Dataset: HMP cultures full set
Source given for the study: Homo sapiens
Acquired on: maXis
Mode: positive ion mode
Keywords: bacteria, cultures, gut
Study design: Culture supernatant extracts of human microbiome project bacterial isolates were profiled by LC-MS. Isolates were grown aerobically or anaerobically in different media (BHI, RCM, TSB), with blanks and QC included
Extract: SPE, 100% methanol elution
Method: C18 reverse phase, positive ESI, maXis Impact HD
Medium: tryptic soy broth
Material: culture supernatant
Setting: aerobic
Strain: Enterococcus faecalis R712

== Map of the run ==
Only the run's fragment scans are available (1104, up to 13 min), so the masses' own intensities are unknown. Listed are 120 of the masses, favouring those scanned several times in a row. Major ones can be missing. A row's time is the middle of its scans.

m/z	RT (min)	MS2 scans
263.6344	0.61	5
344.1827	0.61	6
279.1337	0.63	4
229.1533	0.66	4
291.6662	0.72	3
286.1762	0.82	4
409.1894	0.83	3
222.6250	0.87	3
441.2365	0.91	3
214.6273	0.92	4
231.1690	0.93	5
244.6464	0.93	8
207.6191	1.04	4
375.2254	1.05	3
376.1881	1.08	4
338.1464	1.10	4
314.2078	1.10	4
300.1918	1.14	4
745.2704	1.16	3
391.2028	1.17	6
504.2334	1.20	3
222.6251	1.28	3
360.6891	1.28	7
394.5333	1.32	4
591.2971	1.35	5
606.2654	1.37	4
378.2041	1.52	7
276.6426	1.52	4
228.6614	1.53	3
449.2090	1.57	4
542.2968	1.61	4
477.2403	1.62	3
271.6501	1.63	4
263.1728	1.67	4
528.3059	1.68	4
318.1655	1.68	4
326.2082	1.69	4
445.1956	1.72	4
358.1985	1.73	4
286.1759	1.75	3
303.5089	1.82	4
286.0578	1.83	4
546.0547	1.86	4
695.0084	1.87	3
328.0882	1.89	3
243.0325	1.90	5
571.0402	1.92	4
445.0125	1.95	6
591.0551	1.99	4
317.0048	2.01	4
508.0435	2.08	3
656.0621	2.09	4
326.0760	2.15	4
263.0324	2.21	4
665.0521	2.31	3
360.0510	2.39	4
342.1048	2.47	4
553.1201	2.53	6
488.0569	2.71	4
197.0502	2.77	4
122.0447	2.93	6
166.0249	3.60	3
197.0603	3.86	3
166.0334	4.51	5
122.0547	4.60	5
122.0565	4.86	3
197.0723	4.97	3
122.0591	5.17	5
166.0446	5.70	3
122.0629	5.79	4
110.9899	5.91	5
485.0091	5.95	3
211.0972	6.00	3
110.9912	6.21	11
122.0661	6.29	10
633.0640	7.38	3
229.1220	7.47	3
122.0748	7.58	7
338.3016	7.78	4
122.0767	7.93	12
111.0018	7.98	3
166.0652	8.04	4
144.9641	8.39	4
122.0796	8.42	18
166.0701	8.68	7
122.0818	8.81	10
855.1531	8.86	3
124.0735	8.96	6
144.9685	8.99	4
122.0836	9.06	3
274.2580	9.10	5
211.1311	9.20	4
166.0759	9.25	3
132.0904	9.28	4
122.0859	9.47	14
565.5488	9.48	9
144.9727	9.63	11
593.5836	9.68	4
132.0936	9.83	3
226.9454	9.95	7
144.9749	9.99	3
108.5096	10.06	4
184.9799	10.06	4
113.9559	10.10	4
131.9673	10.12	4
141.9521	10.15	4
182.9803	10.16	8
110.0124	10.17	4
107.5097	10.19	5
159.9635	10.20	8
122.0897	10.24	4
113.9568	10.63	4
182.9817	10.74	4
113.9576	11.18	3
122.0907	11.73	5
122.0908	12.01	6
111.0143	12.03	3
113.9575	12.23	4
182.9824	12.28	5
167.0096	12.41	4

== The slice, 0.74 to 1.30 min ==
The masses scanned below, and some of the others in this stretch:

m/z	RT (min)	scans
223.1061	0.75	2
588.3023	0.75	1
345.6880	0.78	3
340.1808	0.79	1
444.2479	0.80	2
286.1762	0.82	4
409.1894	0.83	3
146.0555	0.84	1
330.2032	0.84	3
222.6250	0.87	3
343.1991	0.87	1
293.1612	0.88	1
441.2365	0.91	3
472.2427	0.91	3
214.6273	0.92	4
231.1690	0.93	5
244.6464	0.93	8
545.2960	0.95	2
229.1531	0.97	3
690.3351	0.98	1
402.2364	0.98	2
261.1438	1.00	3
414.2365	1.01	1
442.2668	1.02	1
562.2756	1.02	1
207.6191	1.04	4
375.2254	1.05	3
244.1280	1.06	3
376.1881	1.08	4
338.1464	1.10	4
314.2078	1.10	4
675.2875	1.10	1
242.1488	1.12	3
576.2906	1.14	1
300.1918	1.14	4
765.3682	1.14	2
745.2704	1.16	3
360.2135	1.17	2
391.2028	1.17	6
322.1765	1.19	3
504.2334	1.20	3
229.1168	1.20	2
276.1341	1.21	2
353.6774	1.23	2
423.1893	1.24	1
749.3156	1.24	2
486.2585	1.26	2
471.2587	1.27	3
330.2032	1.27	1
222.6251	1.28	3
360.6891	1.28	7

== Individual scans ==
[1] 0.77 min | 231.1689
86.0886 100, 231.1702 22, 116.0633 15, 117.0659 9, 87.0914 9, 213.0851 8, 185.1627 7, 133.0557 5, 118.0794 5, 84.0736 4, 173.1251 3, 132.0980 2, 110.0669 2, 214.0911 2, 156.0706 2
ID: Composition C11H23N2O3+; not identified further. A better scan would help confirm this. Much of the strong signal is not assigned to this ion.

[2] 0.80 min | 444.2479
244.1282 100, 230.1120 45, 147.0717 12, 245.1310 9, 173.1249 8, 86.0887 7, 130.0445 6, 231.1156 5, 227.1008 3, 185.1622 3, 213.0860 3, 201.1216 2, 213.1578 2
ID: Ion C19H34N5O7+, likely [M+H]+ of C19H33N5O7; structure open. Confidence 0.97.
Peak formulas, by exact mass:
  244.1282 = C10H18N3O4+
  230.1120 = C9H16N3O4+
Candidates for C19H33N5O7 [M+H]+, with the chance of each:
  CCC(C)C(NC(=O)C(N)CO)C(=O)N1CCCC1C(=O)NC(CCC(N)=O)C(=O)O (in silico) (0.09)
  CC(C)CC(NC(=O)C(N)CO)C(=O)N1CCCC1C(=O)NC(CCC(N)=O)C(=O)O (in silico) (0.06)
  none of these (0.85)

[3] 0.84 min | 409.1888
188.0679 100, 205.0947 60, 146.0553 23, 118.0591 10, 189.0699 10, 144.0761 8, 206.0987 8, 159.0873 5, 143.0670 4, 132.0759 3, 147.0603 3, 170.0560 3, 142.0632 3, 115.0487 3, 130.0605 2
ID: Composition C22H25N4O4+; not identified further. Confidence 0.99. Class: Indoles and derivatives.
Peak formulas, by exact mass:
  188.0679 = C9H8N4O+•
  159.0873 = C5H11N4O2+
  146.0553 = C4H8N3O3+
  144.0761 = C5H10N3O2+

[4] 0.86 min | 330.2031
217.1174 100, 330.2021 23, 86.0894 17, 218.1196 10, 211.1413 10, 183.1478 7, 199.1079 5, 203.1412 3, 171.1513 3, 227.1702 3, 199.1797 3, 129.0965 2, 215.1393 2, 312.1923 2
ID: Ion C15H28N3O5+, likely [M+H]+ of C15H27N3O5; structure open. Confidence 0.73.
Peak formulas, by exact mass:
  330.2021 = C15H28N3O5+ (precursor)
  217.1174 = C9H17N2O4+ (C6H11NO lost)
  199.1079 = C9H15N2O3+ (C6H13NO2 lost)
  183.1478 = C10H19N2O+ (C5H9NO4 lost)
Candidates for C15H27N3O5 [M+H]+, with the chance of each:
  Ile-Pro-Thr, CCC(C)C(N)C(=O)N1CCCC1C(=O)NC(C(=O)O)C(C)O (0.30)
  Leu-Pro-Thr, CC(C)CC(N)C(=O)N1CCCC1C(=O)NC(C(=O)O)C(C)O (0.10)
  CCC(C)C(N)C(=O)N1CCCC1C(=O)NC(CO)C(=O)OC (in silico) (0.04)
  none of these (0.56)

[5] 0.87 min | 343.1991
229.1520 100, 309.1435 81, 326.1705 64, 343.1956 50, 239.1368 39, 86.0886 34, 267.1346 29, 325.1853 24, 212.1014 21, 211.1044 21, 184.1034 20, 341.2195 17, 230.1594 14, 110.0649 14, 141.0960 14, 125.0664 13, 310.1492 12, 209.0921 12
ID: Best ion formula, uncertain: C15H27N4O5+. A better scan would help confirm this.

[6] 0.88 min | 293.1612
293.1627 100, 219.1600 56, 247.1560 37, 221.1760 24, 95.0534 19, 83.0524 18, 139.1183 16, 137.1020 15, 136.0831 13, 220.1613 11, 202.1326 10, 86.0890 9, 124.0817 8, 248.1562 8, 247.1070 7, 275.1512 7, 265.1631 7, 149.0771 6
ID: Tentative formulas, best first: C14H21N4O3+ 0.83. The first would be C14H20N4O3 as [M+H]+. Assuming C14H21N4O3+: fragments: 275.1512 C14H19N4O2+, 265.1631 C13H21N4O2+, 247.1560 C13H19N4O+, 247.1070 C13H15N2O3+, 221.1760 C12H21N4+, 219.1600 C12H19N4+, 202.1326 C12H16N3+. Mass differences fit H2O to 275.1512, CH2O2 to 247.1560, C2H2O3 to 219.1600.

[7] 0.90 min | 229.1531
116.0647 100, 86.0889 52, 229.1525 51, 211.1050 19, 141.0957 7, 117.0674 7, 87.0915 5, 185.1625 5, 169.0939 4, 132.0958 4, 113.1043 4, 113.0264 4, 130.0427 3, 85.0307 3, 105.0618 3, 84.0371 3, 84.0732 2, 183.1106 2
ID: Best ion formula, uncertain: C11H21N2O3+. A better scan would help confirm this. Much of the strong signal is not assigned to this ion.

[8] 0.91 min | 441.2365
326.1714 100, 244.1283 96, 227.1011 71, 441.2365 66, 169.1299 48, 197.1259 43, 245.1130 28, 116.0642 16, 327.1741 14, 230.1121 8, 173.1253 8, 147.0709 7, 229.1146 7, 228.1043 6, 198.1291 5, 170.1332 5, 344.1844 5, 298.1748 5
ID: Ion C20H33N4O7+, likely [M+H]+ of C20H32N4O7; structure open. Confidence 0.96.
Peak formulas, by exact mass:
  441.2365 = C20H33N4O7+ (precursor)
  326.1714 = C15H24N3O5+ (C5H9NO2 lost)
  298.1748 = C14H24N3O4+ (C6H9NO3 lost)
  245.1130 = C10H17N2O5+ (C10H16N2O2 lost)
  244.1283 = C10H18N3O4+ (C10H15NO3 lost)
  230.1121 = C9H16N3O4+
  229.1146 = C5H17N4O6+
  227.1011 = C10H15N2O4+
Candidates for C20H32N4O7 [M+H]+, with the chance of each:
  CC(C)C(NC(=O)C1CCCN1)C(=O)NC(CCC(=O)O)C(=O)N1CCCC1C(=O)O (in silico) (0.14)
  none of these (0.86)

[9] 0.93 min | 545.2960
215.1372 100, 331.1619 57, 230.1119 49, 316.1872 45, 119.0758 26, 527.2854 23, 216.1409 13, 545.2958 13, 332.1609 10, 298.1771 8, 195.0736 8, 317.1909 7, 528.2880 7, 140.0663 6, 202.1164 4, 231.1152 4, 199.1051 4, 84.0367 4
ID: Ion C23H41N6O9+, likely [M+H]+ of C23H40N6O9; structure open. Confidence 0.98. Class: Carboxylic acids and derivatives.
Peak formulas, by exact mass:
  545.2958 = C23H41N6O9+ (precursor)
  332.1609 = C19H24O5+•
  230.1119 = C9H16N3O4+
Candidates for C23H40N6O9 [M+H]+, with the chance of each:
  CC(C)C(NC(=O)C1CCCN1C(=O)C(NC(=O)C(CCC(N)=O)NC(=O)C(N)C(C)O)C(C)O)C(=O)O (in silico) (0.22)
  none of these (0.78)

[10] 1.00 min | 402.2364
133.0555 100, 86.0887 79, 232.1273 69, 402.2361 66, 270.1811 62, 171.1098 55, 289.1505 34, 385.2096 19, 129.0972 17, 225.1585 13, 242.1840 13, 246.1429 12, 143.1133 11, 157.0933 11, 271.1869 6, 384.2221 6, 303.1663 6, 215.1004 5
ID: Ion C17H32N5O6+, likely [M+H]+ of C17H31N5O6; structure open. Confidence 0.80.
Peak formulas, by exact mass:
  402.2361 = C17H32N5O6+ (precursor)
  385.2096 = C17H29N4O6+ (NH3 lost)
  384.2221 = C17H30N5O5+ (H2O lost)
  303.1663 = C12H23N4O5+ (C5H9NO lost)
  289.1505 = C11H21N4O5+ (C6H11NO lost)
  270.1811 = C13H24N3O3+ (C4H8N2O3 lost)
  246.1429 = C10H20N3O4+ (C7H12N2O2 lost)
  242.1840 = C12H24N3O2+ (C5H8N2O4 lost)
  232.1273 = C9H18N3O4+ (C8H14N2O2 lost)
  225.1585 = C12H21N2O2+ (C5H11N3O4 lost)

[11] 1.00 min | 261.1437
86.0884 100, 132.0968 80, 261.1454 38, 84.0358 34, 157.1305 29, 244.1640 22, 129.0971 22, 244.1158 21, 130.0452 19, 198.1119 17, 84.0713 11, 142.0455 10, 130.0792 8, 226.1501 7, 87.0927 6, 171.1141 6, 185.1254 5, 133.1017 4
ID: Composition C11H21N2O5+; not identified further. A better scan would help confirm this. Much of the strong signal is not assigned to this ion.

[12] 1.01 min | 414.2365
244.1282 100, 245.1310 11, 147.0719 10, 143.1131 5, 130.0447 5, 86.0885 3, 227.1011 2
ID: Ion C18H32N5O6+, likely [M+H]+ of C18H31N5O6; structure open. Confidence 0.98. Class: Polypeptides.
Peak formulas, by exact mass:
  244.1282 = C10H18N3O4+ (C8H14N2O2 lost)
Candidates for C18H31N5O6 [M+H]+, with the chance of each:
  CCC(C)C(NC(=O)CN)C(=O)N1CCCC1C(=O)NC(CCC(N)=O)C(=O)O (in silico) (0.11)
  CC(C)CC(NC(=O)CN)C(=O)N1CCCC1C(=O)NC(CCC(N)=O)C(=O)O (in silico) (0.05)
  none of these (0.84)

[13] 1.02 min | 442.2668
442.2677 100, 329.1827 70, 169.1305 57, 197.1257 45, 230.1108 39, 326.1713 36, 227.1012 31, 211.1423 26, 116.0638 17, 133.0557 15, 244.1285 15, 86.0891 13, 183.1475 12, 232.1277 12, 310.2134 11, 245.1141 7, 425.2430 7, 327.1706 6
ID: Ion C20H36N5O6+, likely [M+H]+ of C20H35N5O6; structure open. Confidence 0.91.
Peak formulas, by exact mass:
  442.2677 = C20H36N5O6+ (precursor)
  327.1706 = C19H23N2O3+
  326.1713 = C15H24N3O5+ (C5H12N2O lost)
  245.1141 = C10H17N2O5+ (C10H19N3O lost)
  244.1285 = C10H18N3O4+ (C10H18N2O2 lost)
  232.1277 = C9H18N3O4+
  227.1012 = C10H15N2O4+
  197.1257 = C8H15N5O+•

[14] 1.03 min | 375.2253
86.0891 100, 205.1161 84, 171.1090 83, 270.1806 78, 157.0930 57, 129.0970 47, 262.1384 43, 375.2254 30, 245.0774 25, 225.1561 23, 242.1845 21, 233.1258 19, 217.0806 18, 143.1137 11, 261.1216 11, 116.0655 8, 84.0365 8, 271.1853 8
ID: Ion C16H31N4O6+, likely [M+H]+ of C16H30N4O6; structure open. A better scan would help confirm this. Confidence 0.82.
Peak formulas, by exact mass:
  375.2254 = C16H31N4O6+ (precursor)
  270.1806 = C13H24N3O3+ (C3H7NO3 lost)
  262.1384 = C10H20N3O5+ (C6H11NO lost)
  261.1216 = C14H17N2O3+
  245.0774 = C9H13N2O6+ (C7H18N2 lost)
  242.1845 = C12H24N3O2+ (C4H7NO4 lost)
  225.1561 = C7H21N4O4+ (C9H10O2 lost)
  217.0806 = C8H13N2O5+ (C8H18N2O lost)
  205.1161 = C8H17N2O4+ (C8H14N2O2 lost)

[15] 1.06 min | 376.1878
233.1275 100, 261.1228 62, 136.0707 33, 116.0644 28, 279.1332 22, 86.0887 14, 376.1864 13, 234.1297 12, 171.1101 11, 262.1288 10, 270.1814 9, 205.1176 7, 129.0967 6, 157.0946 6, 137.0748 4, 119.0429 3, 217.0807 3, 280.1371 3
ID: Ion C19H26N3O5+, likely [M+H]+ of C19H25N3O5; structure open. Confidence 0.98.
Peak formulas, by exact mass:
  376.1864 = C19H26N3O5+ (precursor)
  279.1332 = C14H19N2O4+ (C5H7NO lost)
  261.1228 = C14H17N2O3+ (C5H9NO2 lost)
  233.1275 = C13H17N2O2+ (C6H9NO3 lost)
  205.1176 = C8H17N2O4+ (C11H9NO lost)
  136.0707 = C3H10N3O3+
Candidates for C19H25N3O5 [M+H]+, with the chance of each:
  Pro-Tyr-Pro, O=C(NC(Cc1ccc(O)cc1)C(=O)N1CCCC1C(=O)O)C1CCCN1 (0.08)
  Tyr-Pro-Pro, NC(Cc1ccc(O)cc1)C(=O)N1CCCC1C(=O)N1CCCC1C(=O)O (0.03)
  none of these (0.89)

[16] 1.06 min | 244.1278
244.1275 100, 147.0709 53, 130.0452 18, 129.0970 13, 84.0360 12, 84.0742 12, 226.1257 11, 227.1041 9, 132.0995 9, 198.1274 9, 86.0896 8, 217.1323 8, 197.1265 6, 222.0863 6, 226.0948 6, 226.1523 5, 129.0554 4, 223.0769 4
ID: Composition C10H18N3O4+; not identified further. May be an in-source fragment. Much of the strong signal is not assigned to this ion.

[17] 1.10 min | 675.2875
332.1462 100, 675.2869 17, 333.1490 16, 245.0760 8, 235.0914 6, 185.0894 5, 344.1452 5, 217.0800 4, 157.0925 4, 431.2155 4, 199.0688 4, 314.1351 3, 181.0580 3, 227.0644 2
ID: Ion C27H43N6O14+, likely [M+H]+ of C27H42N6O14; structure open. Confidence 0.96. Class: Polypeptides.
Peak formulas, by exact mass:
  675.2869 = C27H43N6O14+ (precursor)
  344.1452 = C14H22N3O7+
Candidates for C27H42N6O14 [M+H]+, with the chance of each:
  CC(C)C(NC(=O)C(CC(=O)O)NC(=O)C(N)CCC(=O)O)C(=O)N1CCCC1C(=O)NC(CO)C(=O)NC(CCC(=O)O)C(=O)O (in silico) (0.11)
  CC(C)C(NC(=O)C(CCC(=O)O)NC(=O)C(N)CC(=O)O)C(=O)N1CCCC1C(=O)NC(CO)C(=O)NC(CCC(=O)O)C(=O)O (in silico) (0.04)
  none of these (0.85)

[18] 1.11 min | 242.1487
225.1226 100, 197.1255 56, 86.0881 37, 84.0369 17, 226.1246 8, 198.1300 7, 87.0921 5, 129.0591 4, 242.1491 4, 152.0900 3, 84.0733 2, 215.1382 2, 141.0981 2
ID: Ion C11H20N3O3+, likely [M+H]+ of C11H19N3O3; structure open. Much of the strong signal is not assigned to this ion.

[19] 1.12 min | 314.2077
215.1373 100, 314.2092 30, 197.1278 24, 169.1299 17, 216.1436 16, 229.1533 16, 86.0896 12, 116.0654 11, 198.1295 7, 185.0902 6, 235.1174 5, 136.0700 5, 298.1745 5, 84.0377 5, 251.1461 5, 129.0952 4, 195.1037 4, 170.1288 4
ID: Best ion formula, uncertain: C15H28N3O4+. Confidence 0.58.
Peak formulas, by exact mass:
  314.2092 = C15H28N3O4+ (precursor)
  298.1745 = C14H24N3O4+ (CH4 lost)
  229.1533 = C11H21N2O3+ (C4H7NO lost)
  215.1373 = C10H19N2O3+ (C5H9NO lost)
  197.1278 = C10H17N2O2+ (C5H11NO2 lost)
  185.0902 = C8H13N2O3+ (C7H15NO lost)
  170.1288 = C8H16N3O+ (C7H12O3 lost)
  136.0700 = C3H10N3O3+ (C12H18O lost)
Candidates for C15H27N3O4 [M+H]+, with the chance of each:
  Val-Pro-Val, CC(C)C(N)C(=O)N1CCCC1C(=O)NC(C(=O)O)C(C)C (0.35)
  none of these (0.65)

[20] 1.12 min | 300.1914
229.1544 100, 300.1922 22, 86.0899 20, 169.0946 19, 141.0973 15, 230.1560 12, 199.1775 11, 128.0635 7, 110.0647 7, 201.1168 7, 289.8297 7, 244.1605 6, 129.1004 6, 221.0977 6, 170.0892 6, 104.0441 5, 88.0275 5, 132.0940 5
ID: Ion C14H26N3O4+, likely [M+H]+ of C14H25N3O4; structure open. A better scan would help confirm this. Confidence 0.82.
Peak formulas, by exact mass:
  300.1922 = C14H26N3O4+ (precursor)
  229.1544 = C11H21N2O3+ (C3H5NO lost)
Candidates for C14H25N3O4 [M+H]+, with the chance of each:
  Ala-Pro-Ile, CCC(C)C(NC(=O)C1CCCN1C(=O)C(C)N)C(=O)O (0.30)
  Ala-Pro-Leu, CC(C)CC(NC(=O)C1CCCN1C(=O)C(C)N)C(=O)O (0.11)
  none of these (0.59)

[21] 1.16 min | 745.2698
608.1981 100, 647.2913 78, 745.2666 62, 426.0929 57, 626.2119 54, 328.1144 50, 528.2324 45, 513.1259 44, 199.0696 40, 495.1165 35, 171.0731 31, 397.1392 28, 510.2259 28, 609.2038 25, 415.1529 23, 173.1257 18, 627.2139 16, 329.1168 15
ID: Mass differences fit H3PO4 to 647.2913.

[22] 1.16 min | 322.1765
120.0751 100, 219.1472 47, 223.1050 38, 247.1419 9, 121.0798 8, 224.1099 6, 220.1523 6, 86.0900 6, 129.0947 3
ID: Ion C16H24N3O4+, likely [M+H]+ of C16H23N3O4; structure open. A better scan would help confirm this. Confidence 0.91.
Peak formulas, by exact mass:
  247.1419 = C14H19N2O2+ (C2H5NO2 lost)
  219.1472 = C13H19N2O+ (C3H5NO3 lost)
  120.0751 = C3H10N3O2+
Candidates for C16H23N3O4 [M+H]+, with the chance of each:
  Phe-Val-Gly, CC(C)C(NC(=O)C(N)Cc1ccccc1)C(=O)NCC(=O)O (0.26)
  Phe-Gly-Val, CC(C)C(NC(=O)CNC(=O)C(N)Cc1ccccc1)C(=O)O (0.06)
  Val-Phe-Gly, CC(C)C(N)C(=O)NC(Cc1ccccc1)C(=O)NCC(=O)O (0.04)
  none of these (0.64)

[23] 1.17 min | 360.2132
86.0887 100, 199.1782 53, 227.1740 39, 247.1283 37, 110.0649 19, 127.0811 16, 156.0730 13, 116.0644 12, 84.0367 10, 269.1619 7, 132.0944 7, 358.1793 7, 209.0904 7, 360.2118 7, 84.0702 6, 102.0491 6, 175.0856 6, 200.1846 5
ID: Composition C16H30N3O6+; not identified further. A better scan would help confirm this. Much of the strong signal is not assigned to this ion.

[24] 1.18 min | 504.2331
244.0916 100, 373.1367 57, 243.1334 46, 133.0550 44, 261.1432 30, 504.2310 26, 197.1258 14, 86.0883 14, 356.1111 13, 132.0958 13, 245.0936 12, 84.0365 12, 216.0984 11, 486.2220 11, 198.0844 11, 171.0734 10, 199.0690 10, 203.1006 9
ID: Best ion formula, uncertain: C20H34N5O10+. Confidence 0.59.
Peak formulas, by exact mass:
  504.2310 = C20H34N5O10+ (precursor)
  261.1432 = C11H21N2O5+
  244.0916 = C9H14N3O5+
  243.1334 = C11H19N2O4+
  197.1258 = C8H15N5O+•
  171.0734 = C5H9N5O2+•

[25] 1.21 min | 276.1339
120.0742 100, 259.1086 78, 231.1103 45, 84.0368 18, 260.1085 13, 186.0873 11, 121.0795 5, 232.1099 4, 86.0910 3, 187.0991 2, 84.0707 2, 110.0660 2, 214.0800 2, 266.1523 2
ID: Best ion formula, uncertain: C14H18N3O3+. A better scan would help confirm this. Much of the strong signal is not assigned to this ion.

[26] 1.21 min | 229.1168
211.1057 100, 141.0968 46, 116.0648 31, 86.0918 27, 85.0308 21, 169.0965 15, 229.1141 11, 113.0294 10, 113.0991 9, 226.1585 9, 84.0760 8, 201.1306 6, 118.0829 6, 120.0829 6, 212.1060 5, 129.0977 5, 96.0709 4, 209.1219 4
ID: Best ion formula, uncertain: C10H17N2O4+. A better scan would help confirm this.

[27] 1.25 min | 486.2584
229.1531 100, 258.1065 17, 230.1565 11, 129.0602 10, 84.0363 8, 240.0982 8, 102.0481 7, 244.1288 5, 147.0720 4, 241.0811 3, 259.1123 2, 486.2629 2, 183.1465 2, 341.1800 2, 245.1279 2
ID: Best ion formula, uncertain: C21H36N5O8+. Confidence 0.78.
Peak formulas, by exact mass:
  258.1065 = C10H16N3O5+
  244.1288 = C10H18N3O4+
  240.0982 = C10H14N3O4+
  229.1531 = C11H21N2O3+

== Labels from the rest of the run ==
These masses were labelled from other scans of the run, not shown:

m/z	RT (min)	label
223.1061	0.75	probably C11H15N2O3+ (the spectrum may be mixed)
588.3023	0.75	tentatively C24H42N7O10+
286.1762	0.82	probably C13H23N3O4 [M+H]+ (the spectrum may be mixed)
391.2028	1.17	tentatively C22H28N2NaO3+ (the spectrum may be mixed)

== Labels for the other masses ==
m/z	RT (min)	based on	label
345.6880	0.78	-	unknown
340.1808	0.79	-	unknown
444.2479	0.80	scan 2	probably C19H33N5O7 [M+H]+
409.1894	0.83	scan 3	C22H25N4O4+
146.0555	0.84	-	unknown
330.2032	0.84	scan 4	probably C15H27N3O5 [M+H]+
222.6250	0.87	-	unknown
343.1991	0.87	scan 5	tentatively C15H27N4O5+
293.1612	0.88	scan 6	unknown
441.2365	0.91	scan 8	probably C20H32N4O7 [M+H]+
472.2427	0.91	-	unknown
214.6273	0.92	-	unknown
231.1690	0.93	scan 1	probably C11H23N2O3+ (the spectrum may be mixed)
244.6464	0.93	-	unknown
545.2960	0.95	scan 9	probably C23H40N6O9 [M+H]+
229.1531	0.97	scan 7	tentatively C11H21N2O3+ (the spectrum may be mixed)
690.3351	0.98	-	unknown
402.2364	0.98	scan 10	probably C17H31N5O6 [M+H]+
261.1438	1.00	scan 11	probably C11H21N2O5+ (the spectrum may be mixed)
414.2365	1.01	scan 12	probably C18H31N5O6 [M+H]+
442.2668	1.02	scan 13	probably C20H35N5O6 [M+H]+
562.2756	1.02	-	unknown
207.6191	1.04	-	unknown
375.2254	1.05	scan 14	probably C16H30N4O6 [M+H]+
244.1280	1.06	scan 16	probably C10H18N3O4+ (the spectrum may be mixed)
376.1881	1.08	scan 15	probably C19H25N3O5 [M+H]+
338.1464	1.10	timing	probably [M+K]+ of the molecule that gives 300.1918 (C14H25N3O4)
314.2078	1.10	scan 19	tentatively C15H28N3O4+
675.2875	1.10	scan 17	probably C27H42N6O14 [M+H]+
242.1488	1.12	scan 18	probably C11H19N3O3 [M+H]+ (the spectrum may be mixed)
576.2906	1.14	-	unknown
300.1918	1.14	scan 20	probably C14H25N3O4 [M+H]+
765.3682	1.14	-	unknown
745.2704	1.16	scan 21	unknown
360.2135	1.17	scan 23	probably C16H30N3O6+ (the spectrum may be mixed)
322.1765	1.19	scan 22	probably C16H23N3O4 [M+H]+
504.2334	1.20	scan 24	tentatively C20H34N5O10+
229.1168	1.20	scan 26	tentatively C10H17N2O4+
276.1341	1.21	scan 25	tentatively C14H18N3O3+ (the spectrum may be mixed)
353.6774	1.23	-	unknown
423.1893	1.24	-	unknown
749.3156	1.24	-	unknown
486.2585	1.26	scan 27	tentatively C21H36N5O8+
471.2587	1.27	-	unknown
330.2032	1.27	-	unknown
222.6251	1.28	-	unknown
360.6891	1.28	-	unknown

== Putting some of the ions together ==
- At 1.14 min, 2 masses probably come from one molecule, C14H25N3O4: 300.1918 [M+H]+ and 338.1464 [M+K]+.